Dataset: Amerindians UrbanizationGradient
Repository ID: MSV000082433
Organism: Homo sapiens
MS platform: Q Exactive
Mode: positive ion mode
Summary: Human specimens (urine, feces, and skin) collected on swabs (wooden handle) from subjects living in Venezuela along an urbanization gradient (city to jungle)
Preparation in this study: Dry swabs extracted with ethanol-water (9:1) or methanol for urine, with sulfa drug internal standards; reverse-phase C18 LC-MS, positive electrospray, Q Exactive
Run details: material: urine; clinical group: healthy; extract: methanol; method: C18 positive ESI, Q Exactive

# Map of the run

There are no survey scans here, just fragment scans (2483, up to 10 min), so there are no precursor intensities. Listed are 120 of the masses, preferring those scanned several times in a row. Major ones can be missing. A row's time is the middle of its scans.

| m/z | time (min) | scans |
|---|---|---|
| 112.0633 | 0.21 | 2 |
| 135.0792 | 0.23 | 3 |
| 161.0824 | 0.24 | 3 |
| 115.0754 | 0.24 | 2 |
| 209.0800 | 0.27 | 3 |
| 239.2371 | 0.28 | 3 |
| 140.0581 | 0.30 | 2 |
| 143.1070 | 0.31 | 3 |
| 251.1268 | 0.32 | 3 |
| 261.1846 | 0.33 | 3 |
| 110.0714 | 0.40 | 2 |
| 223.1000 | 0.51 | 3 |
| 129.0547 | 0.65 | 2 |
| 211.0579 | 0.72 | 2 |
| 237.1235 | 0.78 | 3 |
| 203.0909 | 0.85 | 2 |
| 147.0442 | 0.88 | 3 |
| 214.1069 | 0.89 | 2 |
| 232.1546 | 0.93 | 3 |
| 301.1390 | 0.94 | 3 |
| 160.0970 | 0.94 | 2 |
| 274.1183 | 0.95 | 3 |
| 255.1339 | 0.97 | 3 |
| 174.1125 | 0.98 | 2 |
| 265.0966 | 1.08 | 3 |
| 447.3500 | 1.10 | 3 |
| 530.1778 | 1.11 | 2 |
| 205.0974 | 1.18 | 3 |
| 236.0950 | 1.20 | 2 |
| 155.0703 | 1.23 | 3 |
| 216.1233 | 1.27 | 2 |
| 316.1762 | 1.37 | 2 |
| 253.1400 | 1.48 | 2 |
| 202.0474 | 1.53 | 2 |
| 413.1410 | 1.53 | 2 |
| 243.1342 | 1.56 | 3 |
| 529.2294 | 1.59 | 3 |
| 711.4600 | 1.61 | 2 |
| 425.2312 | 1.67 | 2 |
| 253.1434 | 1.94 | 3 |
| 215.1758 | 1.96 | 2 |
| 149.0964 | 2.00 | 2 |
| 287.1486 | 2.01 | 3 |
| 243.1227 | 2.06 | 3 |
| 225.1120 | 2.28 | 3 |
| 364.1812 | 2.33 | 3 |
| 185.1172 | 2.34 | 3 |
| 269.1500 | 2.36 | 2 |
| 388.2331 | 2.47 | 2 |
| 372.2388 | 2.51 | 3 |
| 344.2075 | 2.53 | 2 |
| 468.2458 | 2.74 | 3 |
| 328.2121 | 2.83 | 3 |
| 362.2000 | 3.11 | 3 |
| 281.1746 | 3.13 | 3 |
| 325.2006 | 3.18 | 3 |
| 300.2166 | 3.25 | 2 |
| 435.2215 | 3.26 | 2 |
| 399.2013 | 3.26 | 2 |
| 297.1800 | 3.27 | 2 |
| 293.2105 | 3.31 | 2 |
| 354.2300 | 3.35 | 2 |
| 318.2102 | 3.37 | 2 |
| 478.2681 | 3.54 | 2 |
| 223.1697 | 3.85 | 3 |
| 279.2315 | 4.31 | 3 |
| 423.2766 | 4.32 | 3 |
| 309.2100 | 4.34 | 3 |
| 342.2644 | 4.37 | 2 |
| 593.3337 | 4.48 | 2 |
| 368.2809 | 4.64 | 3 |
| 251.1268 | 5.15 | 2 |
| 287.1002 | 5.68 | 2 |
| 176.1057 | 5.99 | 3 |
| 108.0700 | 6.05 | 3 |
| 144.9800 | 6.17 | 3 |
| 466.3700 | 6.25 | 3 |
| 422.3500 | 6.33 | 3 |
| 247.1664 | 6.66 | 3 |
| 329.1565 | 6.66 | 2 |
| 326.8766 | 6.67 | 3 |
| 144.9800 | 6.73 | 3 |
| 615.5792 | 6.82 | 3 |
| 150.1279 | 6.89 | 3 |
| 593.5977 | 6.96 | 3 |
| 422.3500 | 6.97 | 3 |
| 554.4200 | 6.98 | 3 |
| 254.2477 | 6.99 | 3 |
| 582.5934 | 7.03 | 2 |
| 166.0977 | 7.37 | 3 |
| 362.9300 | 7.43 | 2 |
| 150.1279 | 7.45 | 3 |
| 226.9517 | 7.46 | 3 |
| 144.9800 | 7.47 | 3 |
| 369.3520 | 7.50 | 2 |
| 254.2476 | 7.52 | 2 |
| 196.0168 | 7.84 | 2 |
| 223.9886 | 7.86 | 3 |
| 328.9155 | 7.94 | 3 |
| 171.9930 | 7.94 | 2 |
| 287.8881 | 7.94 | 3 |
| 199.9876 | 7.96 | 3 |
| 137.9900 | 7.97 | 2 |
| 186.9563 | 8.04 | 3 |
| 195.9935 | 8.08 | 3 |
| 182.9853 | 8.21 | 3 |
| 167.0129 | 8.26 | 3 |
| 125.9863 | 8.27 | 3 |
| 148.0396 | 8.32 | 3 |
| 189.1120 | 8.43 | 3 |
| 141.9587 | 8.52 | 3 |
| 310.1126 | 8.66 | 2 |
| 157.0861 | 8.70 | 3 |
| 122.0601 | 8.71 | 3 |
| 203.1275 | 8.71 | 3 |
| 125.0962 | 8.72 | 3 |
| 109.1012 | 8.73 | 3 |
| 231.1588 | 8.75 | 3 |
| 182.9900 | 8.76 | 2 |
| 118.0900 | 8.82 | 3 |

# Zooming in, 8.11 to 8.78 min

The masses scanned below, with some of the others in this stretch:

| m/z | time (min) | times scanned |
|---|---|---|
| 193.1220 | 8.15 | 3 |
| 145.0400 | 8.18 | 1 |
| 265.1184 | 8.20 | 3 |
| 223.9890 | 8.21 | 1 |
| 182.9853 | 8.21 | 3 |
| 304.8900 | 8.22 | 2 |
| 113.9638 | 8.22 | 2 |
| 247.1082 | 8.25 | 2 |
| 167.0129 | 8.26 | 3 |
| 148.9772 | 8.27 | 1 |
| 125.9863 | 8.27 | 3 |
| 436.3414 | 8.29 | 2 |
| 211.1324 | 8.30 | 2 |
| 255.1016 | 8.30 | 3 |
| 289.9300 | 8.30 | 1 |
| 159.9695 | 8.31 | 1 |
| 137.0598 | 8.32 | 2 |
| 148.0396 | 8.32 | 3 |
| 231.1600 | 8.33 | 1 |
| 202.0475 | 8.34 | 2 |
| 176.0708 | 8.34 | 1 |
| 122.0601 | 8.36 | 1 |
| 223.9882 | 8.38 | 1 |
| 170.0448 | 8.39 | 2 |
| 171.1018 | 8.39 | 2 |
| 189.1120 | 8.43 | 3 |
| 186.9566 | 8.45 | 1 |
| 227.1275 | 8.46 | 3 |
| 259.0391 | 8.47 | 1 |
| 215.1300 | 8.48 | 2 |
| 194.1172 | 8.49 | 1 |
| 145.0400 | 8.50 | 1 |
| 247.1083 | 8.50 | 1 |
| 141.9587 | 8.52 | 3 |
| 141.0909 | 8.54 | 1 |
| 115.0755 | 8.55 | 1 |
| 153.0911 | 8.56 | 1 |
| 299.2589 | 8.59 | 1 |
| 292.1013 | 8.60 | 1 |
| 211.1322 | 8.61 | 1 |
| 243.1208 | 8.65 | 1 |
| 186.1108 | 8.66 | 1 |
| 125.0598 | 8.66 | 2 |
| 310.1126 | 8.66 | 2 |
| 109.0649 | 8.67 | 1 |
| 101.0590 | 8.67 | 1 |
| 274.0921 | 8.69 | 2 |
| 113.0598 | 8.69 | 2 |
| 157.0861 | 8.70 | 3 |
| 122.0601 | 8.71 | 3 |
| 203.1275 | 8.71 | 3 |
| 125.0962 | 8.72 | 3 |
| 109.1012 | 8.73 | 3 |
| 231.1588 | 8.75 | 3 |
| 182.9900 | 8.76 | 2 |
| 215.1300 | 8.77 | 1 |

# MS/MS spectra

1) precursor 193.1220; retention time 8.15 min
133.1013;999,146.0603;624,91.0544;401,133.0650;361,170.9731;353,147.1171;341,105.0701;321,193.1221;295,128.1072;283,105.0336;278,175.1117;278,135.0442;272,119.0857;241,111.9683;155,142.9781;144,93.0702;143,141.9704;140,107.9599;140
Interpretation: The ion is C12H17O2+.
Structure candidates, most likely first: Jasmonic acid, CCC=CCC1C(=O)CCC1CC(=O)O as [M+H-H2O]+ (27%) | CC1(C)C2CC=C(C=CC(=O)O)C1C2 as [M+H]+ (8%) | none of these (65%)
Assigned peaks: 91.0544 C7H7+ (loss of C5H10O2) | 93.0702 C7H9+ (loss of C5H8O2) | 105.0336 C7H5O+ (loss of C5H12O) | 105.0701 C8H9+ (loss of C4H8O2) | 119.0857 C9H11+ (loss of C3H6O2) | 133.0650 C9H9O+ (loss of C3H8O) | 135.0442 C8H7O2+ (loss of C4H10) | 147.1171 C11H15+ (loss of CH2O2) | 175.1117 C12H15O+ (loss of H2O) | 193.1221 C12H17O2+ (precursor)

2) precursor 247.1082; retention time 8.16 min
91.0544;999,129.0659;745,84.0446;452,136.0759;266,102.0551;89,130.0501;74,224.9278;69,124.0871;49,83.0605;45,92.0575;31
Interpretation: Putatively Antineoplaston A10 (C13H14N2O3, [M+H]+): O=C1CCC(NC(=O)Cc2ccccc2)C(=O)N1.
Assigned peaks: 83.0605 C4H7N2+ (loss of C9H8O3) | 84.0446 C4H6NO+ (loss of C9H9NO2) | 91.0544 C7H7+ benzyl/tropylium | 129.0659 C5H9N2O2+ (loss of C8H6O) | 136.0759 C8H10NO+ (loss of C5H5NO2)

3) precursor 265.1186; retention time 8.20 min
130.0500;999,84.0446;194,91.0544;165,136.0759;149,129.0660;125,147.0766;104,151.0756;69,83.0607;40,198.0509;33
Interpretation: Level 2: Phenylacetylglutamine | C13H16N2O4 | [M+H]+ | NC(=O)CCC(NC(=O)Cc1ccccc1)C(=O)O.
Assigned peaks: 83.0607 C4H7N2+ (loss of C9H10O4) | 84.0446 C4H6NO+ (loss of C9H11NO3) | 91.0544 C7H7+ benzyl/tropylium | 129.0660 C5H9N2O2+ (loss of C8H8O2) | 130.0500 C5H8NO3+ (loss of C8H9NO) | 136.0759 C8H10NO+ (loss of C5H7NO3) | 147.0766 C5H11N2O3+ (loss of C8H6O)

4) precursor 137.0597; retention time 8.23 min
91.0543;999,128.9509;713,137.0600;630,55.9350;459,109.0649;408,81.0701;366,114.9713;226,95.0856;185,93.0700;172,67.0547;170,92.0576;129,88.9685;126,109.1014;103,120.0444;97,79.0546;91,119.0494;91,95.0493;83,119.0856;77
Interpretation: Ion C8H9O2+, likely [M+H]+ of C8H8O2; structure open.
Structure candidates for C8H8O2 [M+H]+, most likely first: Phenylacetic acid, O=C(O)Cc1ccccc1 (14%) | none of these (86%)
Assigned peaks: 67.0547 C5H7+ (loss of C3H2O2) | 79.0546 C6H7+ (loss of C2H2O2) | 81.0701 C6H9+ (loss of C2O2) | 91.0543 C7H7+ (loss of CH2O2) | 93.0700 C7H9+ (loss of CO2) | 95.0493 C6H7O+ (loss of C2H2O) | 109.0649 C7H9O+ (loss of CO) | 119.0494 C8H7O+ (loss of H2O) | 137.0600 C8H9O2+ (precursor)

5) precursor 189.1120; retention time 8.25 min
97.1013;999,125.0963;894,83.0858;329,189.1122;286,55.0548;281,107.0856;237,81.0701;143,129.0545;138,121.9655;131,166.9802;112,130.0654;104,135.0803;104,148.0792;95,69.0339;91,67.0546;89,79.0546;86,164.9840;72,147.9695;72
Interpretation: Ion C9H17O4+, likely [M+H]+ of C9H16O4; structure open.
Structure candidates for C9H16O4 [M+H]+, most likely first: Azelaic acid, O=C(O)CCCCCCCC(=O)O (14%) | none of these (86%)
Assigned peaks: 55.0548 C4H7+ (loss of C5H10O4) | 67.0546 C5H7+ (loss of C4H10O4) | 69.0339 C4H5O+ (loss of C5H12O3) | 79.0546 C6H7+ | 81.0701 C6H9+ (loss of C3H8O4) | 83.0858 C6H11+ (loss of C3H6O4) | 97.1013 C7H13+ (loss of C2H4O4) | 107.0856 C8H11+ | 125.0963 C8H13O+ (loss of CH2O2 + H2O) | 129.0545 C6H9O3+ (loss of C3H8O) | 135.0803 C9H11O+ (loss of 3 H2O) | 189.1122 C9H17O4+ (precursor)

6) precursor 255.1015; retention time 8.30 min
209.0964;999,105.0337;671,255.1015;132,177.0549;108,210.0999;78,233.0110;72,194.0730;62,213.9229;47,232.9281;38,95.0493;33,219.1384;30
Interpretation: C16H14O3, [M+H]+: Ketoprofen or an isomer (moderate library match). C(=O)(O)C(C)c1cccc(C(=O)c2ccccc2)c1.
Assigned peaks: 105.0337 C7H5O+ (loss of C9H10O2) | 177.0549 C10H9O3+ (loss of C6H6) | 209.0964 C15H13O+ (loss of CH2O2) | 255.1015 C16H15O3+ (precursor)

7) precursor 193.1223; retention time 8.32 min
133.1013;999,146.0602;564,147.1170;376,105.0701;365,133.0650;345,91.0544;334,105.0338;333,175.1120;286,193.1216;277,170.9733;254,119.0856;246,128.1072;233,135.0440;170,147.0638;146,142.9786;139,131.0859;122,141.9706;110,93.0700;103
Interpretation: The ion is C12H17O2+.
Structure candidates, most likely first: Jasmonic acid, CCC=CCC1C(=O)CCC1CC(=O)O as [M+H-H2O]+ (27%) | CC1(C)C2CC=C(C=CC(=O)O)C1C2 as [M+H]+ (8%) | none of these (65%)
Assigned peaks: 91.0544 C7H7+ (loss of C5H10O2) | 93.0700 C7H9+ (loss of C5H8O2) | 105.0338 C7H5O+ (loss of C5H12O) | 105.0701 C8H9+ (loss of C4H8O2) | 119.0856 C9H11+ (loss of C3H6O2) | 131.0859 C10H11+ (loss of C2H6O2) | 133.0650 C9H9O+ (loss of C3H8O) | 135.0440 C8H7O2+ (loss of C4H10) | 147.1170 C11H15+ (loss of CH2O2) | 175.1120 C12H15O+ (loss of H2O) | 193.1216 C12H17O2+ (precursor)

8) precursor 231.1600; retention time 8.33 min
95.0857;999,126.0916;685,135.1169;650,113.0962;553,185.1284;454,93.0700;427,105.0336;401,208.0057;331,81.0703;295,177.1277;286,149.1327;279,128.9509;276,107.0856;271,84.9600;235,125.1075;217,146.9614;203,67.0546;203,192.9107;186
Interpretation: Ion C12H23O4+, likely [M+H]+ of C12H22O4; structure open.
Assigned peaks: 67.0546 C5H7+ (loss of C7H16O4) | 81.0703 C6H9+ (loss of C6H14O4) | 93.0700 C7H9+ | 95.0857 C7H11+ (loss of C5H12O4) | 105.0336 C7H5O+ | 107.0856 C8H11+ | 113.0962 C7H13O+ (loss of C5H10O3) | 135.1169 C10H15+ | 149.1327 C11H17+ | 177.1277 C12H17O+ (loss of 3 H2O)

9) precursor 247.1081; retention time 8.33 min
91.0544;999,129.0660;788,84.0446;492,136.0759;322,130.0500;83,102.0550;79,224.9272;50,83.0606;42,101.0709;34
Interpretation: [M+H]+, C13H14N2O3, O=C1CCC(NC(=O)Cc2ccccc2)C(=O)N1, Antineoplaston A10 [level 2].
Assigned peaks: 83.0606 C4H7N2+ (loss of C9H8O3) | 84.0446 C4H6NO+ (loss of C9H9NO2) | 91.0544 C7H7+ benzyl/tropylium | 101.0709 C4H9N2O+ (loss of C9H6O2) | 129.0660 C5H9N2O2+ (loss of C8H6O) | 136.0759 C8H10NO+ (loss of C5H5NO2)

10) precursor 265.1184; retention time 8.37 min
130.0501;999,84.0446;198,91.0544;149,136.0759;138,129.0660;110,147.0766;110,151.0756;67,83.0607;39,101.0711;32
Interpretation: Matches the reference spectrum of Phenylacetylglutamine. Formula C13H16N2O4, ion [M+H]+, structure NC(=O)CCC(NC(=O)Cc1ccccc1)C(=O)O.
Assigned peaks: 83.0607 C4H7N2+ (loss of C9H10O4) | 84.0446 C4H6NO+ (loss of C9H11NO3) | 91.0544 C7H7+ benzyl/tropylium | 101.0711 C4H9N2O+ (loss of C9H8O3) | 129.0660 C5H9N2O2+ (loss of C8H8O2) | 130.0501 C5H8NO3+ (loss of C8H9NO) | 136.0759 C8H10NO+ (loss of C5H7NO3) | 147.0766 C5H11N2O3+ (loss of C8H6O)

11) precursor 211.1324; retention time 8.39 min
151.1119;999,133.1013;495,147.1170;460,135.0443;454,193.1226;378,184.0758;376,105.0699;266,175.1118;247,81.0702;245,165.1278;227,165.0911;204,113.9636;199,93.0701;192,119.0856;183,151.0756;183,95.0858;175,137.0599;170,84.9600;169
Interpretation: [M+H]+ of C12H18O3. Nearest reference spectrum Jasmonic acid, CCC=CCC1C(=O)CCC1CC(=O)O; the fit is partial, so an isomer is as likely.
Assigned peaks: 81.0702 C6H9+ (loss of C6H10O3) | 93.0701 C7H9+ (loss of C5H10O3) | 95.0858 C7H11+ (loss of C5H8O3) | 105.0699 C8H9+ (loss of C4H10O3) | 119.0856 C9H11+ (loss of C3H8O3) | 137.0599 C8H9O2+ (loss of C4H10O) | 147.1170 C11H15+ (loss of CH2O2 + H2O) | 151.0756 C9H11O2+ (loss of C3H8O) | 151.1119 C10H15O+ (loss of C2H4O2) | 165.1278 C11H17O+ (loss of CH2O2) | 175.1118 C12H15O+ (loss of 2 H2O) | 193.1226 C12H17O2+ (loss of H2O)

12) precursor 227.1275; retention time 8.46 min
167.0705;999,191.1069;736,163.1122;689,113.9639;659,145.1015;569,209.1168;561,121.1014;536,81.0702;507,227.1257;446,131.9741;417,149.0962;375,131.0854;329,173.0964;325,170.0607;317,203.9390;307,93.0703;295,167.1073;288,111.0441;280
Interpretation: The ion is C12H19O4+.
Assigned peaks: 81.0702 C6H9+ (loss of C6H10O4) | 93.0703 C7H9+ (loss of C5H10O4) | 111.0441 C6H7O2+ (loss of C6H12O2) | 131.0854 C10H11+ | 145.1015 C11H13+ | 149.0962 C10H13O+ (loss of C2H6O3) | 163.1122 C11H15O+ (loss of CH2O2 + H2O) | 167.0705 C9H11O3+ (loss of C3H8O) | 167.1073 C10H15O2+ (loss of C2H4O2) | 173.0964 C12H13O+ (loss of 3 H2O) | 191.1069 C12H15O2+ (loss of 2 H2O) | 209.1168 C12H17O3+ (loss of H2O) | 227.1257 C12H19O4+ (precursor)

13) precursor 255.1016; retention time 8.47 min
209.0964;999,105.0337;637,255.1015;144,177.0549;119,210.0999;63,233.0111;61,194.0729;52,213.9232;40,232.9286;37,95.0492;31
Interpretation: Level 2: Ketoprofen | C16H14O3 | [M+H]+ | c1(C(=O)c2cccc(C(C)C(=O)O)c2)ccccc1.
Assigned peaks: 105.0337 C7H5O+ benzoyl | 177.0549 C10H9O3+ (loss of C6H6) | 209.0964 C15H13O+ (loss of CH2O2) | 255.1015 C16H15O3+ (precursor)

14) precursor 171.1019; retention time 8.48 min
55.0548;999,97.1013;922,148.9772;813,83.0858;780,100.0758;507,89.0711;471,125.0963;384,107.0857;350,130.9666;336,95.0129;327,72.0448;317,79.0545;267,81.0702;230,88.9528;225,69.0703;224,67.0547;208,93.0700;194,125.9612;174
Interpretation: The ion is C9H15O3+.
Structure candidates, most likely first: Azelaic acid, O=C(O)CCCCCCCC(=O)O as [M+H-H2O]+ (23%) | 3-pentan-3-yloxolane-2,5-dione, CCC(CC)C1CC(=O)OC1=O as [M+H]+ (4%) | none of these (73%)
Assigned peaks: 55.0548 C4H7+ (loss of C5H8O3) | 67.0547 C5H7+ (loss of C4H8O3) | 69.0703 C5H9+ (loss of C4H6O3) | 79.0545 C6H7+ (loss of C3H8O3) | 81.0702 C6H9+ (loss of C3H6O3) | 83.0858 C6H11+ (loss of C3H4O3) | 93.0700 C7H9+ (loss of C2H6O3) | 97.1013 C7H13+ (loss of C2H2O3) | 107.0857 C8H11+ (loss of CH2O2 + H2O) | 125.0963 C8H13O+ (loss of CH2O2)

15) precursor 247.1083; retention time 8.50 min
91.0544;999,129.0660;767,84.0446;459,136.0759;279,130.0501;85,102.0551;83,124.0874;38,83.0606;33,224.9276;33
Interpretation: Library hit: Antineoplaston A10; C13H14N2O3; [M+H]+; O=C1CCC(NC(=O)Cc2ccccc2)C(=O)N1.
Assigned peaks: 83.0606 C4H7N2+ (loss of C9H8O3) | 84.0446 C4H6NO+ (loss of C9H9NO2) | 91.0544 C7H7+ benzyl/tropylium | 129.0660 C5H9N2O2+ (loss of C8H6O) | 136.0759 C8H10NO+ (loss of C5H5NO2)

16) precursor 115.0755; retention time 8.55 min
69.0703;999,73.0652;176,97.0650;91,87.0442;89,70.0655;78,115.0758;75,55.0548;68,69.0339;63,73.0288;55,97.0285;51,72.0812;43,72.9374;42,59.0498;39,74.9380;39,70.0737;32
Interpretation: Ion C6H11O2+, likely [M+H]+ of C6H10O2; structure open.
Assigned peaks: 55.0548 C4H7+ (loss of C2H4O2) | 69.0339 C4H5O+ (loss of C2H6O) | 69.0703 C5H9+ (loss of CH2O2) | 73.0288 C3H5O2+ (loss of C3H6) | 73.0652 C4H9O+ (loss of C2H2O) | 87.0442 C4H7O2+ (loss of C2H4) | 97.0650 C6H9O+ (loss of H2O) | 115.0758 C6H11O2+ (precursor)

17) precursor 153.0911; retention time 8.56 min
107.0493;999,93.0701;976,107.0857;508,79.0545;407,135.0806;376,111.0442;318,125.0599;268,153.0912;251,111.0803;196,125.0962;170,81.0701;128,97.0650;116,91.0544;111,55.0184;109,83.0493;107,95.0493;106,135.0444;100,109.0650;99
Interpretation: The ion is C9H13O2+.
Assigned peaks: 55.0184 C3H3O+ (loss of C6H10O) | 79.0545 C6H7+ (loss of C3H6O2) | 81.0701 C6H9+ (loss of C3H4O2) | 83.0493 C5H7O+ (loss of C4H6O) | 91.0544 C7H7+ (loss of C2H6O2) | 93.0701 C7H9+ (loss of C2H4O2) | 95.0493 C6H7O+ (loss of C3H6O) | 97.0650 C6H9O+ (loss of C3H4O) | 107.0493 C7H7O+ (loss of C2H6O) | 107.0857 C8H11+ (loss of CH2O2) | 109.0650 C7H9O+ (loss of C2H4O) | 111.0442 C6H7O2+ (loss of C3H6) | 111.0803 C7H11O+ (loss of C2H2O) | 125.0599 C7H9O2+ (loss of C2H4) | 125.0962 C8H13O+ (loss of CO) | 135.0806 C9H11O+ (loss of H2O) | 153.0912 C9H13O2+ (precursor)

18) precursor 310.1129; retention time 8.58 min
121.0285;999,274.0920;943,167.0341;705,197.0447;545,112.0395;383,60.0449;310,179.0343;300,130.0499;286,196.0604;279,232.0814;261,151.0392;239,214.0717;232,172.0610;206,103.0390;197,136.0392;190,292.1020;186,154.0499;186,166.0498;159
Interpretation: Level 2: N-acetylneuraminate | C11H19NO9 | [M+H]+ | CC(=O)NC1C(O)CC(O)(C(=O)O)OC1C(O)C(O)CO The spectrum does not separate it from Aceneuramic acid (CC(=O)NC(C(O)CC(=O)C(=O)O)C(O)C(O)C(O)CO).
Assigned peaks: 60.0449 C2H6NO+ | 103.0390 C4H7O3+ | 112.0395 C5H6NO2+ (loss of C6H14O7) | 121.0285 C7H5O2+ | 130.0499 C5H8NO3+ (loss of C6H12O6) | 136.0392 C7H6NO2+ | 151.0392 C8H7O3+ | 154.0499 C7H8NO3+ | 166.0498 C8H8NO3+ | 167.0341 C8H7O4+ | 172.0610 C7H10NO4+ (loss of C4H10O5) | 179.0343 C9H7O4+ | 196.0604 C9H10NO4+ | 197.0447 C9H9O5+ | 214.0717 C9H12NO5+ | 232.0814 C9H14NO6+ (loss of C2H6O3) | 274.0920 C11H16NO7+ (loss of 2 H2O) | 292.1020 C11H18NO8+ (loss of H2O)

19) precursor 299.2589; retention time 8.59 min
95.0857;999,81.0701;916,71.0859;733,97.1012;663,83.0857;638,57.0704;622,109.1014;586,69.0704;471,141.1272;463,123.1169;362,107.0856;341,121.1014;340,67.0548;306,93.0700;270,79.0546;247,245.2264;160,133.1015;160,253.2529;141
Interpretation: The ion is C18H35O3+.
Assigned peaks: 57.0704 C4H9+ | 67.0548 C5H7+ | 69.0704 C5H9+ | 71.0859 C5H11+ | 79.0546 C6H7+ | 81.0701 C6H9+ | 83.0857 C6H11+ | 93.0700 C7H9+ | 95.0857 C7H11+ | 97.1012 C7H13+ | 107.0856 C8H11+ | 109.1014 C8H13+ (loss of C10H22O3) | 123.1169 C9H15+ (loss of C9H20O3) | 141.1272 C9H17O+ (loss of C9H18O2) | 245.2264 C18H29+ (loss of 3 H2O) | 253.2529 C17H33O+ (loss of CH2O2)

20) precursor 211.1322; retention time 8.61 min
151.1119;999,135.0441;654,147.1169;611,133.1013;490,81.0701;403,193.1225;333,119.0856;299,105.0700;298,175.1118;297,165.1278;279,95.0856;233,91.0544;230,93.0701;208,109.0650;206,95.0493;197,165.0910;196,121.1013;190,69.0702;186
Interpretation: Losses from the precursor: H2O to 193.1225, 2 H2O to 175.1118, C2H4O2 to 151.1119, CH2O2 + H2O to 147.1169. Fragments with one fitting formula: 147.1169 C11H15+, 119.0856 C9H11+, 105.0700 C8H9+, 95.0856 C7H11+, 93.0701 C7H9+, 91.0544 C7H7+, 81.0701 C6H9+, 69.0702 C5H9+. Commonly read as 91.0544 (benzyl or tropylium), though other structures fit.

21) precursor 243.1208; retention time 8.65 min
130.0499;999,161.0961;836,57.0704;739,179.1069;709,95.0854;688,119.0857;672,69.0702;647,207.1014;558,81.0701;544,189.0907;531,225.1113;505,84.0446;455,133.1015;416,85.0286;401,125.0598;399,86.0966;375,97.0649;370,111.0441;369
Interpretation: Losses from the precursor: H2O to 225.1113. Fragments with one fitting formula: 119.0857 C9H11+, 95.0854 C7H11+, 86.0966 C5H12N+, 84.0446 C4H6NO+, 81.0701 C6H9+, 69.0702 C5H9+, 57.0704 C4H9+. Commonly read as 86.0966 (leucine or isoleucine immonium), 84.0446 (glutamate or glutamine fragment), though other structures fit.

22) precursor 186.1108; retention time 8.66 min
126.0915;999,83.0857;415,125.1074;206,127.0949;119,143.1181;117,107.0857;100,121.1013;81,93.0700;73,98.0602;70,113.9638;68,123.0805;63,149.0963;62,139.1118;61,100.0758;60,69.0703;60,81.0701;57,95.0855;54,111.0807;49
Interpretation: Fragments with one fitting formula: 107.0857 C8H11+, 95.0855 C7H11+, 93.0700 C7H9+, 83.0857 C6H11+, 81.0701 C6H9+.

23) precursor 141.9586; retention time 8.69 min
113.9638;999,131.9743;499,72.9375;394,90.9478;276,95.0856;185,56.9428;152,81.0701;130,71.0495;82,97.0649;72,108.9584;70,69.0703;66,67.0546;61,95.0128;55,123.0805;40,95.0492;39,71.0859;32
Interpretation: Likely inorganic or metal-containing ion.

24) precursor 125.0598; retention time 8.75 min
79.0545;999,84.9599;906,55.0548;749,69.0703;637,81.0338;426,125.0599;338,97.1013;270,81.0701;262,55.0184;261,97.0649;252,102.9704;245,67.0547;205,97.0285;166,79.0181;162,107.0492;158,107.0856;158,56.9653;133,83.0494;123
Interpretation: Ion C7H9O2+, likely [M+H]+ of C7H8O2; structure open.
Structure candidates for C7H8O2 [M+H]+, most likely first: Salicyl alcohol, OCc1ccccc1O (7%) | Gastrodigenin, OCc1ccc(O)cc1 (5%) | none of these (88%)
Assigned peaks: 55.0184 C3H3O+ (loss of C4H6O) | 55.0548 C4H7+ (loss of C3H2O2) | 67.0547 C5H7+ (loss of C2H2O2) | 69.0703 C5H9+ (loss of C2O2) | 79.0181 C5H3O+ (loss of C2H6O) | 79.0545 C6H7+ (loss of CH2O2) | 81.0338 C5H5O+ (loss of C2H4O) | 81.0701 C6H9+ (loss of CO2) | 83.0494 C5H7O+ (loss of C2H2O) | 97.0285 C5H5O2+ (loss of C2H4) | 97.0649 C6H9O+ (loss of CO) | 107.0492 C7H7O+ (loss of H2O) | 125.0599 C7H9O2+ (precursor)

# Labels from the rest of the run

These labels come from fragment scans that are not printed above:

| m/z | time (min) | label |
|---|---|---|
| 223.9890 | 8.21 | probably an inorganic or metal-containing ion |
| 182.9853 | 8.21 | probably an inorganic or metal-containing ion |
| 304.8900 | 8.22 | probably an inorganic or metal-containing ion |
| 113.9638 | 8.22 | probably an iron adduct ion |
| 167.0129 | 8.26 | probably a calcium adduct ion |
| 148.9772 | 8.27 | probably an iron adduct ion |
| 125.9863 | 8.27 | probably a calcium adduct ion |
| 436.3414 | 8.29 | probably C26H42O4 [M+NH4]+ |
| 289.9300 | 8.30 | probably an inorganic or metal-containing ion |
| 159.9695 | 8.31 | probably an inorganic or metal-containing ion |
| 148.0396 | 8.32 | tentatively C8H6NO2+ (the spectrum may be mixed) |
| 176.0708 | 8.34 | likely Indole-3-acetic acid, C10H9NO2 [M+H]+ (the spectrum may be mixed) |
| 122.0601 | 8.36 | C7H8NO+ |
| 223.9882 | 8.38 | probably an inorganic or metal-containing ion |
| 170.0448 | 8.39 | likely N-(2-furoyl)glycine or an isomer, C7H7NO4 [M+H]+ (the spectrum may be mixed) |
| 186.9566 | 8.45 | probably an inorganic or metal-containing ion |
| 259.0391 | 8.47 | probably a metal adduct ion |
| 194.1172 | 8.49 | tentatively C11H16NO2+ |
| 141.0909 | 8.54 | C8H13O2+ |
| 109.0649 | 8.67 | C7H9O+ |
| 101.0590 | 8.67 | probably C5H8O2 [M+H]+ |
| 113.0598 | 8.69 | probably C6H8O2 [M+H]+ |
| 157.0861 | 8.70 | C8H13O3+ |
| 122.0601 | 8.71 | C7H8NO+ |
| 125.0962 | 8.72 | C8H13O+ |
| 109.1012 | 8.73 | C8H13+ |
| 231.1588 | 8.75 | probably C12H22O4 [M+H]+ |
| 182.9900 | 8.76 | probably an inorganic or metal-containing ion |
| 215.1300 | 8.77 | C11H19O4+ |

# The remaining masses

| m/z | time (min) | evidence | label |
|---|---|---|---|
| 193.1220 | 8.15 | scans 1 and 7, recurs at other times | C12H17O2+ (perhaps background, or a peak's tail) |
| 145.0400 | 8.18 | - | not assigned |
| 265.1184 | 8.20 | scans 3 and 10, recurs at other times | putatively Phenylacetylglutamine, C13H16N2O4 [M+H]+ (perhaps background, or a peak's tail) |
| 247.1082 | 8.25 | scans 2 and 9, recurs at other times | putatively Antineoplaston A10, C13H14N2O3 [M+H]+ (perhaps background, or a peak's tail) |
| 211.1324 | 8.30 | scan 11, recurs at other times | tentatively Jasmonic acid or an isomer, C12H18O3 [M+H]+ (perhaps background, or a peak's tail) |
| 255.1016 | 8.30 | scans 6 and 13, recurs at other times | putatively Ketoprofen, C16H14O3 [M+H]+ (perhaps background, or a peak's tail) |
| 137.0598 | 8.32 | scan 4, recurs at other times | probably C8H8O2 [M+H]+ (perhaps background, or a peak's tail) |
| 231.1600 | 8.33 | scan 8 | probably C12H22O4 [M+H]+ |
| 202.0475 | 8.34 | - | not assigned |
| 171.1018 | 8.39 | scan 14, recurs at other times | C9H15O3+ (perhaps background, or a peak's tail) |
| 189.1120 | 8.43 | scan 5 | probably C9H16O4 [M+H]+ |
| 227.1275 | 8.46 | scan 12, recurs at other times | C12H19O4+ (perhaps background, or a peak's tail) |
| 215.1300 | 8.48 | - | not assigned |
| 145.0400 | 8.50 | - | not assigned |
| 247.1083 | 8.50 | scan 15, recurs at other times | putatively Antineoplaston A10, C13H14N2O3 [M+H]+ (perhaps background, or a peak's tail) |
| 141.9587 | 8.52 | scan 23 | probably an inorganic or metal-containing ion |
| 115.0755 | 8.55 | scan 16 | probably C6H10O2 [M+H]+ |
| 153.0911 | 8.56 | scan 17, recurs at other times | C9H13O2+ (perhaps background, or a peak's tail) |
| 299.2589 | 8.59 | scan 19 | C18H35O3+ |
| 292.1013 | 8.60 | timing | probably [M+H-H2O]+ of the molecule that gives 310.1126 (putatively N-acetylneuraminate or an isomer) |
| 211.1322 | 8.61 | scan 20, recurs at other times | not assigned (perhaps background, or a peak's tail) |
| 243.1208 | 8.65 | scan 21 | not assigned |
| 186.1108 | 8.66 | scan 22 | not assigned |
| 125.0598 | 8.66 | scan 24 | probably C7H8O2 [M+H]+ |
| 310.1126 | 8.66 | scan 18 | putatively N-acetylneuraminate or an isomer, C11H19NO9 [M+H]+ |
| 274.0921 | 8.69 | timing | probably [M+H-2H2O]+ of the molecule that gives 310.1126 (putatively N-acetylneuraminate or an isomer) |
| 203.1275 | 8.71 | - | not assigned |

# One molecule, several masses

- At 8.66 min, 3 masses probably come from one molecule, putatively N-acetylneuraminate or an isomer (C11H19NO9): 310.1126 [M+H]+, 292.1013 [M+H-H2O]+ and 274.0921 [M+H-2H2O]+.